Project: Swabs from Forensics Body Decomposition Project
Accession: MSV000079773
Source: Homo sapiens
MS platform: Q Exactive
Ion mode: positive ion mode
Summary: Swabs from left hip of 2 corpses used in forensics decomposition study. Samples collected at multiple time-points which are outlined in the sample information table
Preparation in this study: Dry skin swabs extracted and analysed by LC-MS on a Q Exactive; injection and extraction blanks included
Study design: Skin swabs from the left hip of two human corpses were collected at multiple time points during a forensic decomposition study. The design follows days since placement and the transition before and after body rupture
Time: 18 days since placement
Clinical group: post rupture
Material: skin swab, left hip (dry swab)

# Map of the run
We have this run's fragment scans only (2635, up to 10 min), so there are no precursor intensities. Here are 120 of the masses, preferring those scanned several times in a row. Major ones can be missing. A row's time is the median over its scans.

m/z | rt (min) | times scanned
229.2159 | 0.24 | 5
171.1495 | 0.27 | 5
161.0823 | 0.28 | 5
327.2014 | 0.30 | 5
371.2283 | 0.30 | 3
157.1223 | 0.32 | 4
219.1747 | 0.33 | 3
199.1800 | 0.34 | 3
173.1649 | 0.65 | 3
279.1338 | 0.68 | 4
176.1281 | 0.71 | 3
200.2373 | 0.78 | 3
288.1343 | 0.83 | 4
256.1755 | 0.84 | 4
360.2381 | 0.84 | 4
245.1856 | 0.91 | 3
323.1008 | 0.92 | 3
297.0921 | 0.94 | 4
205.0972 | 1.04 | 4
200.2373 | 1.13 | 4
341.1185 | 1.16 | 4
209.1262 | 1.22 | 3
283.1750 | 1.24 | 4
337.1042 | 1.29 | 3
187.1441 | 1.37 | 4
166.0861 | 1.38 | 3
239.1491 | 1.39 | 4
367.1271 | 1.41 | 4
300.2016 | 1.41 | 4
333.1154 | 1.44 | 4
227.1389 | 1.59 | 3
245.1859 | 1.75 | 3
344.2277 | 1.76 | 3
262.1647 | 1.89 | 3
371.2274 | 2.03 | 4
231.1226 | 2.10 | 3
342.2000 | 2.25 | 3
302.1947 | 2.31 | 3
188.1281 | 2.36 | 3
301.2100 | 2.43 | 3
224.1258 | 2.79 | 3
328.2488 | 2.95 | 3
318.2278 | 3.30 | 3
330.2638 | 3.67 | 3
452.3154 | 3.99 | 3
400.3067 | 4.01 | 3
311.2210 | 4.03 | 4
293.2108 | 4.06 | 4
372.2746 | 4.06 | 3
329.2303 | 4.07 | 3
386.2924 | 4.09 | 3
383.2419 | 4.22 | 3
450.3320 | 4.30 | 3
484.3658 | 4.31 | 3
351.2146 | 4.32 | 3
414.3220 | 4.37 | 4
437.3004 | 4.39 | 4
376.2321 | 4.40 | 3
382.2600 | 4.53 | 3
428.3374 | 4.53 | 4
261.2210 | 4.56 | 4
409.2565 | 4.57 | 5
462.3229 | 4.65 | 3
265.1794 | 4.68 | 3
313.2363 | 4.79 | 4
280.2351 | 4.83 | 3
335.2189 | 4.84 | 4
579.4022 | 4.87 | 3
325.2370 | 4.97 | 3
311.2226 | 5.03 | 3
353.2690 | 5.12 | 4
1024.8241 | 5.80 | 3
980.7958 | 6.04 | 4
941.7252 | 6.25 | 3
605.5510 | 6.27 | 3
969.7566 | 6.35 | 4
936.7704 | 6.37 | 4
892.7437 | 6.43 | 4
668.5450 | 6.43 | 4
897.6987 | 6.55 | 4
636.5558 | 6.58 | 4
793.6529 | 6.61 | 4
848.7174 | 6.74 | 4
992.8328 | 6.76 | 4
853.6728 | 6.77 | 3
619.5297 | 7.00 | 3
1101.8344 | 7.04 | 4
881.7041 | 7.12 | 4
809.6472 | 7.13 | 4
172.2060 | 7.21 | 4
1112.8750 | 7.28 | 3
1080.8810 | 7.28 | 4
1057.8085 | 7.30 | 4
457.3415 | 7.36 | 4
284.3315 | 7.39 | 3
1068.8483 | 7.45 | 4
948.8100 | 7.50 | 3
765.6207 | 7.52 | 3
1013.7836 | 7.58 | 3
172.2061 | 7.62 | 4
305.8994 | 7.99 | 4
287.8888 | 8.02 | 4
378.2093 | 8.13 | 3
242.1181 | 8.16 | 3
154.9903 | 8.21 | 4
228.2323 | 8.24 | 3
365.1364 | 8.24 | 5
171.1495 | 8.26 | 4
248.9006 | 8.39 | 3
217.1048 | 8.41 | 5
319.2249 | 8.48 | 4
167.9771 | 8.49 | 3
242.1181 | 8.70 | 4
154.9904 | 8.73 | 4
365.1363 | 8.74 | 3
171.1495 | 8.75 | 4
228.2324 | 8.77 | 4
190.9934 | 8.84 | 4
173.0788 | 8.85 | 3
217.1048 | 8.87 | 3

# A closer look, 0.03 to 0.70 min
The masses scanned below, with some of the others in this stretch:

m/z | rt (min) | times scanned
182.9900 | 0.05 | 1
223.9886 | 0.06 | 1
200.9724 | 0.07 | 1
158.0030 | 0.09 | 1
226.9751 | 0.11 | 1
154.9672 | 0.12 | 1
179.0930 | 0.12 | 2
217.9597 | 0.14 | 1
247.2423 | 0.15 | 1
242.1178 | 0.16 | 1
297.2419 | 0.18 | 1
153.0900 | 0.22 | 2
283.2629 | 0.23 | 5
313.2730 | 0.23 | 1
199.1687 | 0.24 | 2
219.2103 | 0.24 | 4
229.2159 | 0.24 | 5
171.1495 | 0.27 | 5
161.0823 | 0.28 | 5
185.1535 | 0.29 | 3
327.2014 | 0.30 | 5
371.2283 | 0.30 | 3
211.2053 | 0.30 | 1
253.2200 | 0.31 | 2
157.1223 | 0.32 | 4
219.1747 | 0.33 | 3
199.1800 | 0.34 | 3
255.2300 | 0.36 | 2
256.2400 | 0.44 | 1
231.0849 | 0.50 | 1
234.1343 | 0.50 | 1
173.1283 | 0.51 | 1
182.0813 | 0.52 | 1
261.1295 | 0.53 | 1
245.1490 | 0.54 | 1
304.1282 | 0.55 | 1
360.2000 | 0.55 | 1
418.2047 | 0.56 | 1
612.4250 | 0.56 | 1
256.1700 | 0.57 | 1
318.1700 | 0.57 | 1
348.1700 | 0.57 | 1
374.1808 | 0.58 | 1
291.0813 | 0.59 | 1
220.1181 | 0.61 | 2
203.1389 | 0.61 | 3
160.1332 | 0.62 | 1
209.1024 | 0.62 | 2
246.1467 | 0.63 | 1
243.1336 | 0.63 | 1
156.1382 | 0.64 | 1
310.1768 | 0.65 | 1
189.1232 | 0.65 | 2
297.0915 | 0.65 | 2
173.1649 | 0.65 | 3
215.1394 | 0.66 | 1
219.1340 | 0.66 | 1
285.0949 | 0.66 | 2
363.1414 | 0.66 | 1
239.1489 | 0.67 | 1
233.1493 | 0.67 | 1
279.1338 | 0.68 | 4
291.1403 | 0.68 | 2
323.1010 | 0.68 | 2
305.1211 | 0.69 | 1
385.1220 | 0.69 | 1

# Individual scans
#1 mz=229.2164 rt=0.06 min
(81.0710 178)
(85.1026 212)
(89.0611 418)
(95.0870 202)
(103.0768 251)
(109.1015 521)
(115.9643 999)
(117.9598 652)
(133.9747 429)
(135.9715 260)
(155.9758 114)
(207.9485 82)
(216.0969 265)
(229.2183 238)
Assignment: Likely formula C14H28O2 ([M+H]+, ion C14H29O2+).

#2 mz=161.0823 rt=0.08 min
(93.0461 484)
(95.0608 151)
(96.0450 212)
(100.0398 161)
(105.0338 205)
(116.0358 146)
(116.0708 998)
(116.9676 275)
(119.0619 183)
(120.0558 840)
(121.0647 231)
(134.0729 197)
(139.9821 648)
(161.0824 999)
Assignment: The ion is C8H9N4+. This scan alone may not settle the call.

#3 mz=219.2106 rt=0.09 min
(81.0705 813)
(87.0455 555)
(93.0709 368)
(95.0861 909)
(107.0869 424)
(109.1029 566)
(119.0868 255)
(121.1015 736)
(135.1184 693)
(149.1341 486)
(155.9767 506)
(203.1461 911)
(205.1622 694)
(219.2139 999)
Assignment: The ion is C16H27+. This scan alone may not settle the call.

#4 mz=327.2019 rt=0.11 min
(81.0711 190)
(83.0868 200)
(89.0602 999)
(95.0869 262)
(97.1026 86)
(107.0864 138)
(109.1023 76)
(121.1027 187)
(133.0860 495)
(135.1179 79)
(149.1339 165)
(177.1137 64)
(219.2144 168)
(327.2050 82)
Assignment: Small ions: 133.0860 C6H13O3+, 107.0864 C8H11+, 89.0602 C4H9O2+. Tentative formulas, best first: C14H31O8+ 0.11.

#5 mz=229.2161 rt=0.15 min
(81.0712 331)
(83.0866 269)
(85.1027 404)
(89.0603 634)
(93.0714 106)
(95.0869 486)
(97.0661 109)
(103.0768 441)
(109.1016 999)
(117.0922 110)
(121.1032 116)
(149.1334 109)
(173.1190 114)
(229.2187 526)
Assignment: Tentatively the lipid FA 14:0 (C14H28O2, [M+H]+).
Annotated peaks: m/z 83.0866 C6H11+ (loss of C8H18O2) | m/z 109.1016 C8H13+ | m/z 117.0922 C6H13O2+ (loss of C8H16) | m/z 149.1334 C11H17+ | m/z 229.2187 C14H29O2+ (precursor)

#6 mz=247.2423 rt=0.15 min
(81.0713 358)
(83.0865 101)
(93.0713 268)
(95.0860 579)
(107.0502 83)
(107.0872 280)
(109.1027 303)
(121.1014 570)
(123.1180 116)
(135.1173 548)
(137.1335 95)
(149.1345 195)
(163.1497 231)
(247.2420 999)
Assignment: The ion is C18H31+. Another ion of the same compound would help confirm this.
Annotated peaks: m/z 83.0865 C6H11+ (loss of C12H20) | m/z 95.0860 C7H11+ (loss of C11H20) | m/z 123.1180 C9H15+ (loss of C9H16) | m/z 135.1173 C10H15+ (loss of C8H16) | m/z 137.1335 C10H17+ (loss of C8H14) | m/z 247.2420 C18H31+ (precursor)

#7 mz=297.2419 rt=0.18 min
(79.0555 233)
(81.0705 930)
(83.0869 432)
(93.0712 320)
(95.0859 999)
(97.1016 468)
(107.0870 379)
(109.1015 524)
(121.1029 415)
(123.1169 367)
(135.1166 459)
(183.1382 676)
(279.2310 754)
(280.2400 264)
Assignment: The ion is C18H33O3+.
Annotated peaks: m/z 81.0705 C6H9+ | m/z 95.0859 C7H11+ | m/z 97.1016 C7H13+ | m/z 109.1015 C8H13+ (loss of C10H20O3) | m/z 123.1169 C9H15+ (loss of C9H18O3) | m/z 135.1166 C10H15+ (loss of C8H18O3) | m/z 183.1382 C11H19O2+ (loss of C7H14O) | m/z 279.2310 C18H31O2+ (loss of H2O)

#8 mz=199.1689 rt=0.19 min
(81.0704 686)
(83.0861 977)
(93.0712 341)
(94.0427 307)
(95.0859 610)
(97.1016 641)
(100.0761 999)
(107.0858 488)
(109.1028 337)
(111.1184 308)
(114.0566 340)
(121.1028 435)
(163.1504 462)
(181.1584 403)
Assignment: The ion is C12H23O2+.

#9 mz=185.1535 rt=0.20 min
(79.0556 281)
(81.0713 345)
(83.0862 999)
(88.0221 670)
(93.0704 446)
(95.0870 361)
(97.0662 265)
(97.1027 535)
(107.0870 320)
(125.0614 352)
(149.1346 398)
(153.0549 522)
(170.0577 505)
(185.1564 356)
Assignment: Likely formula C11H20O2 ([M+H]+, ion C11H21O2+).

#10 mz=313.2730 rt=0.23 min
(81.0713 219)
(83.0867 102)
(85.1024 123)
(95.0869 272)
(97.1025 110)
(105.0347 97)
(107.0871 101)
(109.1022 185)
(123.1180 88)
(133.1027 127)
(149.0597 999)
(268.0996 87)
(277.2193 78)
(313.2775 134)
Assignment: Ion formula probably C19H37O3+. This spectrum alone may not be enough to confirm it.

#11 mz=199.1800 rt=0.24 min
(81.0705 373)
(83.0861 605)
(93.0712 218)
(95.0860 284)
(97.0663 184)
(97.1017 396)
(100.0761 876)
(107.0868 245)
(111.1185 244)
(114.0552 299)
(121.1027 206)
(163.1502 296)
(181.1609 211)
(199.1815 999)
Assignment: Ion formula probably C11H23N2O+. This spectrum alone may not be enough to confirm it.
Annotated peaks: m/z 81.0705 C6H9+ (loss of C5H14N2O) | m/z 83.0861 C6H11+ (loss of C5H12N2O) | m/z 95.0860 C7H11+ (loss of C4H12N2O) | m/z 97.1017 C7H13+ (loss of C4H10N2O) | m/z 100.0761 C5H10NO+ (loss of C6H13N) | m/z 199.1815 C11H23N2O+ (precursor)

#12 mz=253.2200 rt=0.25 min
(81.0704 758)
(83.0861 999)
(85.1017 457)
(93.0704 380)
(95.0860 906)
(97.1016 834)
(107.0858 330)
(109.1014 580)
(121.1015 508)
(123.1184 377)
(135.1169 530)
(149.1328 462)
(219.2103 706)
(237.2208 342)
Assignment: No confident match or formula.

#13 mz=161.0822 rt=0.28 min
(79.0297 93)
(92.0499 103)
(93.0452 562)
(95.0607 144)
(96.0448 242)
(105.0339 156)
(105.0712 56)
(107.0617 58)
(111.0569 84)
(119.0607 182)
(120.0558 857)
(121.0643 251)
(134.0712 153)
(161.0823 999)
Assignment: The ion is C8H9N4+.
Annotated peaks: m/z 79.0297 C4H3N2+ (loss of C4H6N2) | m/z 92.0499 C6H6N+ (loss of C2H3N3) | m/z 93.0452 C5H5N2+ (loss of C3H4N2) | m/z 95.0607 C5H7N2+ (loss of C3H2N2) | m/z 119.0607 C7H7N2+ (loss of CH2N2) | m/z 120.0558 C6H6N3+ (loss of C2H3N) | m/z 121.0643 C6H7N3+• | m/z 134.0712 C7H8N3+ (loss of HCN) | m/z 161.0823 C8H9N4+ (precursor)

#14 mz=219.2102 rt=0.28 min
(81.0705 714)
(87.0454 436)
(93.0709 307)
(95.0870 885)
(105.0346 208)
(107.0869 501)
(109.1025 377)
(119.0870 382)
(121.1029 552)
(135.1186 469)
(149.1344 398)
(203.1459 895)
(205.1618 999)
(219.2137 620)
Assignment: The ion is C16H27+. This scan alone may not settle the call.

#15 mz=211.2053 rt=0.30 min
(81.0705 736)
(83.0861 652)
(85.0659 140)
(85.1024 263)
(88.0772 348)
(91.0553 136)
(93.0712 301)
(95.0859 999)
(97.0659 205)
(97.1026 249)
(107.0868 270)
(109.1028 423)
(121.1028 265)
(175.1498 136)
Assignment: The ion is C14H27O+.

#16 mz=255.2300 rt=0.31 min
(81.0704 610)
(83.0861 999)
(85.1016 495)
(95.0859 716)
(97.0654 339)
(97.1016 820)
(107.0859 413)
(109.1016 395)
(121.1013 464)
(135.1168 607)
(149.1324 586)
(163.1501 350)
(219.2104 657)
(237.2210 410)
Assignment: The ion is C16H31O2+. Class: Fatty Acyls.
Annotated peaks: m/z 81.0704 C6H9+ (loss of C10H22O2) | m/z 83.0861 C6H11+ (loss of C10H20O2) | m/z 85.1016 C6H13+ (loss of C10H18O2) | m/z 95.0859 C7H11+ (loss of C9H20O2) | m/z 97.0654 C6H9O+ (loss of C10H22O) | m/z 97.1016 C7H13+ (loss of C9H18O2) | m/z 107.0859 C8H11+ | m/z 109.1016 C8H13+ (loss of C8H18O2) | m/z 135.1168 C10H15+ | m/z 219.2104 C16H27+ (loss of 2 H2O) | m/z 237.2210 C16H29O+ (loss of H2O)

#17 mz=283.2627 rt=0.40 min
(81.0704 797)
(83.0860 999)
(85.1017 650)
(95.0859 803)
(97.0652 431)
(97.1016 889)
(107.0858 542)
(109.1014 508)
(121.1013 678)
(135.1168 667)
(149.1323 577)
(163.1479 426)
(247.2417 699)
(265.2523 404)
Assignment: The ion is C18H35O2+.
Annotated peaks: m/z 81.0704 C6H9+ | m/z 83.0860 C6H11+ | m/z 85.1017 C6H13+ (loss of C12H22O2) | m/z 95.0859 C7H11+ (loss of C11H24O2) | m/z 97.0652 C6H9O+ (loss of C12H26O) | m/z 97.1016 C7H13+ (loss of C11H22O2) | m/z 107.0858 C8H11+ | m/z 109.1014 C8H13+ (loss of C10H22O2) | m/z 135.1168 C10H15+ | m/z 149.1323 C11H17+ | m/z 247.2417 C18H31+ (loss of 2 H2O) | m/z 265.2523 C18H33O+ (loss of H2O)

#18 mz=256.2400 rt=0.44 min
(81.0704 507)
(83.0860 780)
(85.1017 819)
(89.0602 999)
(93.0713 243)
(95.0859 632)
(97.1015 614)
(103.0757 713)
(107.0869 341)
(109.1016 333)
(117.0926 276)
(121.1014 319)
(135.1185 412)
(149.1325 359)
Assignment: Small ions: 109.1016 C8H13+, 97.1015 C7H13+, 95.0859 C7H11+, 85.1017 C6H13+, 83.0860 C6H11+, 81.0704 C6H9+.

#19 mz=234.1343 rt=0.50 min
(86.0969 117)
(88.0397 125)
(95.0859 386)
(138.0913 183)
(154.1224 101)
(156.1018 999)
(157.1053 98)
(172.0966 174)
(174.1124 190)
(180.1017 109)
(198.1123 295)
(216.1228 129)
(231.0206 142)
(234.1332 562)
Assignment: Likely formula C10H19NO5 ([M+H]+, ion C10H20NO5+).
Annotated peaks: m/z 86.0969 C5H12N+ (loss of C5H8O5) | m/z 88.0397 C3H6NO2+ (loss of C7H14O3) | m/z 95.0859 C7H11+ (loss of C3H9NO5) | m/z 138.0913 C8H12NO+ | m/z 154.1224 C9H16NO+ (loss of CH4O4) | m/z 156.1018 C8H14NO2+ (loss of C2H6O3) | m/z 172.0966 C8H14NO3+ (loss of C2H6O2) | m/z 174.1124 C8H16NO3+ (loss of C2H4O2) | m/z 180.1017 C10H14NO2+ (loss of 3 H2O) | m/z 198.1123 C10H16NO3+ (loss of 2 H2O) | m/z 216.1228 C10H18NO4+ (loss of H2O) | m/z 234.1332 C10H20NO5+ (precursor)

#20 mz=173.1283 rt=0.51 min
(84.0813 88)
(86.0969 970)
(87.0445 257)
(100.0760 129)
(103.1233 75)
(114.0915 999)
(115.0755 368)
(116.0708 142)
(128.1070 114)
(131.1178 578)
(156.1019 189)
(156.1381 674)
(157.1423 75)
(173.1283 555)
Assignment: Likely formula C8H16N2O2 ([M+H]+, ion C8H17N2O2+).
Annotated peaks: m/z 84.0813 C5H10N+ (loss of C3H7NO2) | m/z 86.0969 C5H12N+ (loss of C3H5NO2) | m/z 87.0445 C4H7O2+ (loss of C4H10N2) | m/z 100.0760 C5H10NO+ (loss of C3H7NO) | m/z 103.1233 C5H15N2+ (loss of C3H2O2) | m/z 114.0915 C6H12NO+ (loss of C2H5NO) | m/z 115.0755 C6H11O2+ (loss of C2H6N2) | m/z 116.0708 C5H10NO2+ (loss of C3H7N) | m/z 128.1070 C7H14NO+ (loss of CH3NO) | m/z 131.1178 C6H15N2O+ (loss of C2H2O) | m/z 156.1019 C8H14NO2+ (loss of NH3) | m/z 173.1283 C8H17N2O2+ (precursor)

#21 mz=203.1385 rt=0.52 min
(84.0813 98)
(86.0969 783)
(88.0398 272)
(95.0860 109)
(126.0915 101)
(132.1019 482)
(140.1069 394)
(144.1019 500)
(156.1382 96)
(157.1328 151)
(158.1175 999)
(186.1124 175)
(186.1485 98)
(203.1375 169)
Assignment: Likely formula C9H18N2O3 ([M+H]+, ion C9H19N2O3+).
Annotated peaks: m/z 84.0813 C5H10N+ (loss of C4H9NO3) | m/z 86.0969 C5H12N+ (loss of C4H7NO3) | m/z 88.0398 C3H6NO2+ (loss of C6H13NO) | m/z 95.0860 C7H11+ (loss of C2H8N2O3) | m/z 126.0915 C7H12NO+ (loss of C2H7NO2) | m/z 132.1019 C6H14NO2+ (loss of C3H5NO) | m/z 140.1069 C8H14NO+ (loss of CH5NO2) | m/z 144.1019 C7H14NO2+ (loss of C2H5NO) | m/z 157.1328 C8H17N2O+ (loss of CH2O2) | m/z 158.1175 C8H16NO2+ (loss of CH3NO) | m/z 186.1124 C9H16NO3+ (loss of NH3) | m/z 203.1375 C9H19N2O3+ (precursor)

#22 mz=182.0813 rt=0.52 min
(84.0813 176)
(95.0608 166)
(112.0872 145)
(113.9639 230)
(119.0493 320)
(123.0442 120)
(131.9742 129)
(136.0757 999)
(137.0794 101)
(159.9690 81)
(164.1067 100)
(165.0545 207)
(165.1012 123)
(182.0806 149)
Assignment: Likely formula C9H11NO3 ([M+H]+, ion C9H12NO3+).
Ranked candidates for C9H11NO3 [M+H]+: Tyrosine, NC(Cc1ccc(O)cc1)C(=O)O 0.35 | o-Tyrosine, NC(Cc1ccccc1O)C(=O)O 0.11 | 3-Hydroxyphenylalanine, NC(Cc1cccc(O)c1)C(=O)O 0.07 | not listed 0.47
Annotated peaks: m/z 84.0813 C5H10N+ (loss of C4H2O3) | m/z 119.0493 C8H7O+ (loss of CH5NO2) | m/z 123.0442 C7H7O2+ (loss of C2H5NO) | m/z 136.0757 C8H10NO+ (loss of CH2O2) | m/z 165.0545 C9H9O3+ (loss of NH3) | m/z 182.0806 C9H12NO3+ (precursor)

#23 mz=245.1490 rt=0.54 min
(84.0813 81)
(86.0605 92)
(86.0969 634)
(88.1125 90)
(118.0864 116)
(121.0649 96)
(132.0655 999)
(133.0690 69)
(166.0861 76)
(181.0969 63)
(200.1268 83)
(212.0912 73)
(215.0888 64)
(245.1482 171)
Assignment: Likely formula C11H20N2O4 ([M+H]+, ion C11H21N2O4+).
Ranked candidates for C11H20N2O4 [M+H]+: isoleucyl-hydroxyproline, CCC(C)C(N)C(=O)N1CC(O)CC1C(=O)O 0.15 | CC(C)CC(N)C(=O)N1CC(O)CC1C(=O)O 0.14 | not listed 0.71
Annotated peaks: m/z 84.0813 C5H10N+ (loss of C6H11NO4) | m/z 86.0605 C4H8NO+ (loss of C7H13NO3) | m/z 86.0969 C5H12N+ (loss of C6H9NO4) | m/z 88.1125 C5H14N+ (loss of C6H7NO4) | m/z 118.0864 C5H12NO2+ (loss of C6H9NO2) | m/z 121.0649 C8H9O+ | m/z 132.0655 C5H10NO3+ (loss of C6H11NO) | m/z 166.0861 C9H12NO2+ | m/z 181.0969 C9H13N2O2+ | m/z 245.1482 C11H21N2O4+ (precursor)

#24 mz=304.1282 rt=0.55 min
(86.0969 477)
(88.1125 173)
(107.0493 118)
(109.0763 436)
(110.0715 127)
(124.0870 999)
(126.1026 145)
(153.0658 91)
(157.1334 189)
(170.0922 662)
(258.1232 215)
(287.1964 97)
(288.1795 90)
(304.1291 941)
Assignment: Likely formula C15H17N3O4 ([M+H]+, ion C15H18N3O4+).
Ranked candidates for C15H17N3O4 [M+H]+: Cn1cncc1CC(NC(=O)Cc1ccc(O)cc1)C(=O)O (in silico) 0.19 | not listed 0.81
Annotated peaks: m/z 86.0969 C5H12N+ | m/z 107.0493 C7H7O+ (loss of C8H11N3O3) | m/z 109.0763 C6H9N2+ (loss of C9H9NO4) | m/z 110.0715 C5H8N3+ (loss of C10H10O4) | m/z 124.0870 C6H10N3+ (loss of C9H8O4) | m/z 126.1026 C6H12N3+ (loss of C9H6O4) | m/z 153.0658 C7H9N2O2+ (loss of C8H9NO2) | m/z 170.0922 C7H12N3O2+ (loss of C8H6O2) | m/z 258.1232 C14H16N3O2+ (loss of CH2O2) | m/z 304.1291 C15H18N3O4+ (precursor)

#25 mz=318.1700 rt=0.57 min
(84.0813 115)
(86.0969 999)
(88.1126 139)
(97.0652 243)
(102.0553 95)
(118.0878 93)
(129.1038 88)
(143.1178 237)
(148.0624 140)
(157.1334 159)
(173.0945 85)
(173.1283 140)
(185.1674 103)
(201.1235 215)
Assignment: Ion formula probably C18H24NO4+.
Annotated peaks: m/z 84.0813 C5H10N+ | m/z 86.0969 C5H12N+ | m/z 88.1126 C5H14N+ | m/z 97.0652 C6H9O+ | m/z 102.0553 C4H8NO2+

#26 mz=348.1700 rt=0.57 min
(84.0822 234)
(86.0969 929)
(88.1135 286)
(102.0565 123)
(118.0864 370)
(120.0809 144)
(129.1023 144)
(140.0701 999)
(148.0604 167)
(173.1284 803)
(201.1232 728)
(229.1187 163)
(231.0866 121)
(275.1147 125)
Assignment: Small ions: 129.1023 C6H13N2O+, 120.0809 C8H10N+, 118.0864 C5H12NO2+, 86.0969 C5H12N+. Tentative formulas, best first: C13H26N5O4S+ 0.09.

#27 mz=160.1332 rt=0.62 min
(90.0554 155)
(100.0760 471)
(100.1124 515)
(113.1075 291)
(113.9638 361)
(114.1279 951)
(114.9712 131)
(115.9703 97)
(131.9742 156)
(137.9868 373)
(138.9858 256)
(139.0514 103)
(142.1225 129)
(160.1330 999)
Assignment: The ion is C8H18NO2+.
Annotated peaks: m/z 90.0554 C3H8NO2+ (loss of C5H10) | m/z 100.0760 C5H10NO+ (loss of C3H8O) | m/z 100.1124 C6H14N+ (loss of C2H4O2) | m/z 114.1279 C7H16N+ (loss of CH2O2) | m/z 142.1225 C8H16NO+ (loss of H2O) | m/z 160.1330 C8H18NO2+ (precursor)

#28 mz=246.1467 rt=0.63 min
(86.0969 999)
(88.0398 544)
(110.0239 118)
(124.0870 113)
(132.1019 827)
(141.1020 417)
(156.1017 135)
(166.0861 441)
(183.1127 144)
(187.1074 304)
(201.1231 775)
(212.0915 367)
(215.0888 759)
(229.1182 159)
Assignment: Small ions: 124.0870 C6H10N3+, 110.0239 C5H4NO2+, 88.0398 C3H6NO2+, 86.0969 C5H12N+.

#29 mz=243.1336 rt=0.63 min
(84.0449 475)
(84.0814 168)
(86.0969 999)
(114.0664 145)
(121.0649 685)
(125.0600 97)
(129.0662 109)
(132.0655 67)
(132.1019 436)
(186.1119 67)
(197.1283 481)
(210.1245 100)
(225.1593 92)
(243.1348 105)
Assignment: Likely formula C11H18N2O4 ([M+H]+, ion C11H19N2O4+).
Annotated peaks: m/z 84.0449 C4H6NO+ (loss of C7H13NO3) | m/z 84.0814 C5H10N+ (loss of C6H9NO4) | m/z 86.0969 C5H12N+ (loss of C6H7NO4) | m/z 121.0649 C8H9O+ (loss of C3H10N2O3) | m/z 125.0600 C7H9O2+ (loss of C4H10N2O2) | m/z 129.0662 C5H9N2O2+ (loss of C6H10O2) | m/z 132.0655 C5H10NO3+ (loss of C6H9NO) | m/z 132.1019 C6H14NO2+ (loss of C5H5NO2) | m/z 186.1119 C9H16NO3+ (loss of C2H3NO) | m/z 197.1283 C10H17N2O2+ (loss of CH2O2) | m/z 243.1348 C11H19N2O4+ (precursor)

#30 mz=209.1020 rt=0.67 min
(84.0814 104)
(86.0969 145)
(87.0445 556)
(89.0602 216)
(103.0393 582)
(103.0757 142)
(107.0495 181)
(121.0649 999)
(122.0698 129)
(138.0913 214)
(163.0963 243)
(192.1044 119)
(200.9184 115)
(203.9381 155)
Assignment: Neutral losses: CH2O2 to 163.0963. Small ions: 103.0757 C5H11O2+, 103.0393 C4H7O3+, 89.0602 C4H9O2+, 87.0445 C4H7O2+, 86.0969 C5H12N+, 84.0814 C5H10N+.

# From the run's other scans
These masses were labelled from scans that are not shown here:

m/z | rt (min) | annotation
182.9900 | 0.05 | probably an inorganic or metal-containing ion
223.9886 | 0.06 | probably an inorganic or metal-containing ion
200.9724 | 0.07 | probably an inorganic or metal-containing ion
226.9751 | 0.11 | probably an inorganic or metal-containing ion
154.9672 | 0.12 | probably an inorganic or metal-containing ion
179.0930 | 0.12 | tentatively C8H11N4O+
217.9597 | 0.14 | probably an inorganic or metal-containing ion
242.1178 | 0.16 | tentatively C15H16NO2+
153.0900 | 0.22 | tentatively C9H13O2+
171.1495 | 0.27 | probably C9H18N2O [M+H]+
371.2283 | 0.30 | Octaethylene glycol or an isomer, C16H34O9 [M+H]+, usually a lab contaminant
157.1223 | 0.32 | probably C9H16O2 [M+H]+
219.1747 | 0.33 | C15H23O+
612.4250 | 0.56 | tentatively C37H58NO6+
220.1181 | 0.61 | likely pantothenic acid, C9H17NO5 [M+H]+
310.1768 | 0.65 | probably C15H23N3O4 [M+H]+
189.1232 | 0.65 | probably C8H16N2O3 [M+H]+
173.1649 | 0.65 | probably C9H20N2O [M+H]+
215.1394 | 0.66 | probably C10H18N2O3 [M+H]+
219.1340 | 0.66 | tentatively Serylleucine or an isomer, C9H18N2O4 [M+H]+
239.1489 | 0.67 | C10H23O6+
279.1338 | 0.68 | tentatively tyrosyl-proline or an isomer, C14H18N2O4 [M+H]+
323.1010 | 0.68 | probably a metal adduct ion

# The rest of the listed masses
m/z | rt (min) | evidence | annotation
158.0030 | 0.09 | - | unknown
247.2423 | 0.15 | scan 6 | probably C18H31+
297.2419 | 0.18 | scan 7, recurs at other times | C18H33O3+ (perhaps background, or a peak's tail)
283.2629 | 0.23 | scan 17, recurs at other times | C18H35O2+ (perhaps background, or a peak's tail)
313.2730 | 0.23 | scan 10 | tentatively C19H37O3+
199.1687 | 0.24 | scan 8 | probably C12H23O2+
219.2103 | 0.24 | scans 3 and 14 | probably C16H27+
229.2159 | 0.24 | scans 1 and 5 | tentatively FA 14:0, C14H28O2 [M+H]+
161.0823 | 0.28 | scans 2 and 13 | probably C8H9N4+
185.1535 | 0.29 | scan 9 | probably C11H20O2 [M+H]+
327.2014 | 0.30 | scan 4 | unknown
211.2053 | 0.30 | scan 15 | probably C14H27O+
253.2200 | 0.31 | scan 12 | unknown
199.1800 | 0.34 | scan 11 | tentatively C11H23N2O+
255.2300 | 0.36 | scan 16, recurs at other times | C16H31O2+ (perhaps background, or a peak's tail)
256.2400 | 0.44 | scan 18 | unknown
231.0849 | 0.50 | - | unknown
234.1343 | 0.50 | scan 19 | probably C10H19NO5 [M+H]+
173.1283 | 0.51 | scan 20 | probably C8H16N2O2 [M+H]+
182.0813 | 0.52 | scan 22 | probably C9H11NO3 [M+H]+
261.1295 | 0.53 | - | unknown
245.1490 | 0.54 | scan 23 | probably C11H20N2O4 [M+H]+
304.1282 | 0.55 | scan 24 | probably C15H17N3O4 [M+H]+
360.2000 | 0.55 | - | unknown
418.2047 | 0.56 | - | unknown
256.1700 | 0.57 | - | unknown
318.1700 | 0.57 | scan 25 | tentatively C18H24NO4+
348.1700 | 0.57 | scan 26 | unknown
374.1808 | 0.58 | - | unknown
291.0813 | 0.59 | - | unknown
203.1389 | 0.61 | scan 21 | probably C9H18N2O3 [M+H]+
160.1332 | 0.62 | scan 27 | C8H18NO2+
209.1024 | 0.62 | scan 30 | unknown
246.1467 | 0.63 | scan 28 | unknown
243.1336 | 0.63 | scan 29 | probably C11H18N2O4 [M+H]+
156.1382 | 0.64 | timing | probably [M+H-NH3]+ of the molecule that gives 173.1649 (C9H20N2O)
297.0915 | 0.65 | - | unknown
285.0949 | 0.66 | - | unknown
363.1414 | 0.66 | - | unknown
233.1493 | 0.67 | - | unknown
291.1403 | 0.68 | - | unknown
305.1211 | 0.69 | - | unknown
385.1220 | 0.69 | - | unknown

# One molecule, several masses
- At 0.65 min, 2 masses probably come from one molecule, C9H20N2O: 173.1649 [M+H]+ and 156.1382 [M+H-NH3]+.